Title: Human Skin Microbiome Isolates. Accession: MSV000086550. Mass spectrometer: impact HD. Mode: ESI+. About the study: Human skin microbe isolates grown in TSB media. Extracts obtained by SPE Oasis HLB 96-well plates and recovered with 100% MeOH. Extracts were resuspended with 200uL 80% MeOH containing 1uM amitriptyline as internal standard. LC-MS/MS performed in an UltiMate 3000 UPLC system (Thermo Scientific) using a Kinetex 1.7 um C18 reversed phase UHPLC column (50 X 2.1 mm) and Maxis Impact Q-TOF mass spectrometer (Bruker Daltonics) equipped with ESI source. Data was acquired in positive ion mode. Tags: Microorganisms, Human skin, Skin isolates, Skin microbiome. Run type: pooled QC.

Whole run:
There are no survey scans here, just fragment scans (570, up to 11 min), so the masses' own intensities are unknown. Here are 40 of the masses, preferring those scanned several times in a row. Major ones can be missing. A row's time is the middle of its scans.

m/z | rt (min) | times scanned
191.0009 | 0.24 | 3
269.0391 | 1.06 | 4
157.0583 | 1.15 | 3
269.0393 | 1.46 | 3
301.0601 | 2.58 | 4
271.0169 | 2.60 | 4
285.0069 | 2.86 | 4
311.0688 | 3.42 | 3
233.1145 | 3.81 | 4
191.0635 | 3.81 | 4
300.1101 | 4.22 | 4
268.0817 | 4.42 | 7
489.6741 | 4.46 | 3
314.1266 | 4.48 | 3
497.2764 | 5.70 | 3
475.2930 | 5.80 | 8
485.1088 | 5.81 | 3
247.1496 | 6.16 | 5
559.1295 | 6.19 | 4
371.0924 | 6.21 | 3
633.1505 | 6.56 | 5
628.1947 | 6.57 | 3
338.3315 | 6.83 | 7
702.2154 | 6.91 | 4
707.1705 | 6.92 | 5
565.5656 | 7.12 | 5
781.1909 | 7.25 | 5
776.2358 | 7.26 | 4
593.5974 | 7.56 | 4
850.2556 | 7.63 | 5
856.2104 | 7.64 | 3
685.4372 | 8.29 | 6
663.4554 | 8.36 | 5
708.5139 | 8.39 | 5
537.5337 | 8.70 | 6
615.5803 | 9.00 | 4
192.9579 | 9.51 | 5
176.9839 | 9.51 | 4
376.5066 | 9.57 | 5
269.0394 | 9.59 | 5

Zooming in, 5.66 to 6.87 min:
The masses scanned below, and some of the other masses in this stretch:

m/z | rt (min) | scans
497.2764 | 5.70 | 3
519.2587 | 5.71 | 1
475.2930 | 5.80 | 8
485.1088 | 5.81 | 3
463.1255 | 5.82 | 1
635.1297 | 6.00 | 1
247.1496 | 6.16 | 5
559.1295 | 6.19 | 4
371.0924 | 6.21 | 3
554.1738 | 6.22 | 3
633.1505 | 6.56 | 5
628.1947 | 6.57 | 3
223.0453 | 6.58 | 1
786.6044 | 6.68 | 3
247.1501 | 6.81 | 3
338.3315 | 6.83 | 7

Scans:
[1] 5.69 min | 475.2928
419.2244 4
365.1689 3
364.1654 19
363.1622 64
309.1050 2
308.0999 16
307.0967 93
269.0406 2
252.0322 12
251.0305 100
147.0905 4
Tentative composition C26H35N8O+. This ion alone may not settle the call. Much of the strong signal is not assigned to this ion.

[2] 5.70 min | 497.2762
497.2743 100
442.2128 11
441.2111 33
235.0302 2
Tentative composition C26H34N8NaO+. This scan alone may not settle the call.
Assigned peaks: 441.2111: C22H26N8NaO+ (C4H8 lost); 497.2743: C26H34N8NaO+ precursor

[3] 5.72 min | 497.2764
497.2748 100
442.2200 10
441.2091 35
Tentative composition C26H34N8NaO+. This scan alone may not settle the call.

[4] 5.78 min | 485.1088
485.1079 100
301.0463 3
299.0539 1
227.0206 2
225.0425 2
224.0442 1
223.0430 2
Likely siloxane background ion. This scan alone may not settle the call.

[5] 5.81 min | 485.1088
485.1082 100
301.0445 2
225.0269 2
Likely siloxane background ion. This scan alone may not settle the call.

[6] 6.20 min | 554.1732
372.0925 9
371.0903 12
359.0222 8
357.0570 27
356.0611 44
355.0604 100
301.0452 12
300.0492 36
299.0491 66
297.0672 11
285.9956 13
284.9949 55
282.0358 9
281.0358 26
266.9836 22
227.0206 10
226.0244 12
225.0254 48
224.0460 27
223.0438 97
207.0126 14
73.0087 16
Tentative composition C26H29ClN7O3S+. This ion alone may not settle the call.
Assigned peaks: 225.0254: C10H10ClN2S+; 281.0358: C17H10ClO2+; 282.0358: C13H13ClNO2S+; 284.9949: C8H6ClN6O2S+; 297.0672: C18H14ClO2+; 300.0492: C16H13ClN2S+•; 301.0452: C17H14ClOS+; 371.0903: C18H16ClN4O3+

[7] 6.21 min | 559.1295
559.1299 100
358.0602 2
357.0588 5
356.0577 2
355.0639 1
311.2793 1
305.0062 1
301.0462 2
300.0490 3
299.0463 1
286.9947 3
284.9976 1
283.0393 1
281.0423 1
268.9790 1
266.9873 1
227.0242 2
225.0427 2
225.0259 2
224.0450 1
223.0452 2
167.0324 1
Tentative composition C26H25ClN6NaO3S+. This scan alone may not settle the call.
Chance of each structure for C26H25ClN6O3S [M+Na]+: N#CCCN(C1CCCC1)S(=O)(=O)c1ccc(Nc2ncc3c(n2)-c2ccc(Cl)cc2NC(=O)C3)cc1 0.08; [C-]#[N+]CCN(C1CCCC1)S(=O)(=O)c1ccc(Nc2ncc3c(n2)-c2ccc(Cl)cc2NC(=O)C3)cc1 0.03; none of these 0.89
Assigned peaks: 286.9947: C10H5ClN4NaO3+; 357.0588: C22H13O3S+; 559.1299: C26H25ClN6NaO3S+ precursor

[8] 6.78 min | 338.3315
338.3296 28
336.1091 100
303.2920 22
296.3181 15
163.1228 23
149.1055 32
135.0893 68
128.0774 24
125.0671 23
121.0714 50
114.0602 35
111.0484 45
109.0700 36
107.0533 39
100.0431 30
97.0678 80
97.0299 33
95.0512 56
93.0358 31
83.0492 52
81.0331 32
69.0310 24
Not annotated.

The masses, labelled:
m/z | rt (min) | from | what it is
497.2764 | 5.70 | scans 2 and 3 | tentatively C26H34N8NaO+
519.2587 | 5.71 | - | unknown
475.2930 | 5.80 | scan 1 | tentatively C26H35N8O+ (the spectrum may be mixed)
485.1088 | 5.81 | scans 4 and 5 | probably a siloxane background ion
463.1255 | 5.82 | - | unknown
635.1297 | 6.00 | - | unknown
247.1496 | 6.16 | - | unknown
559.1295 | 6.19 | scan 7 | tentatively C26H25ClN6NaO3S+
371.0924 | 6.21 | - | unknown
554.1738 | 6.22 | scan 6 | tentatively C26H29ClN7O3S+
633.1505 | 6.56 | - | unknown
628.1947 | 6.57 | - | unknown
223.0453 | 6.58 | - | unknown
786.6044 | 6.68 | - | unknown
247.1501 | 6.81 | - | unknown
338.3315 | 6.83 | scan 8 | unknown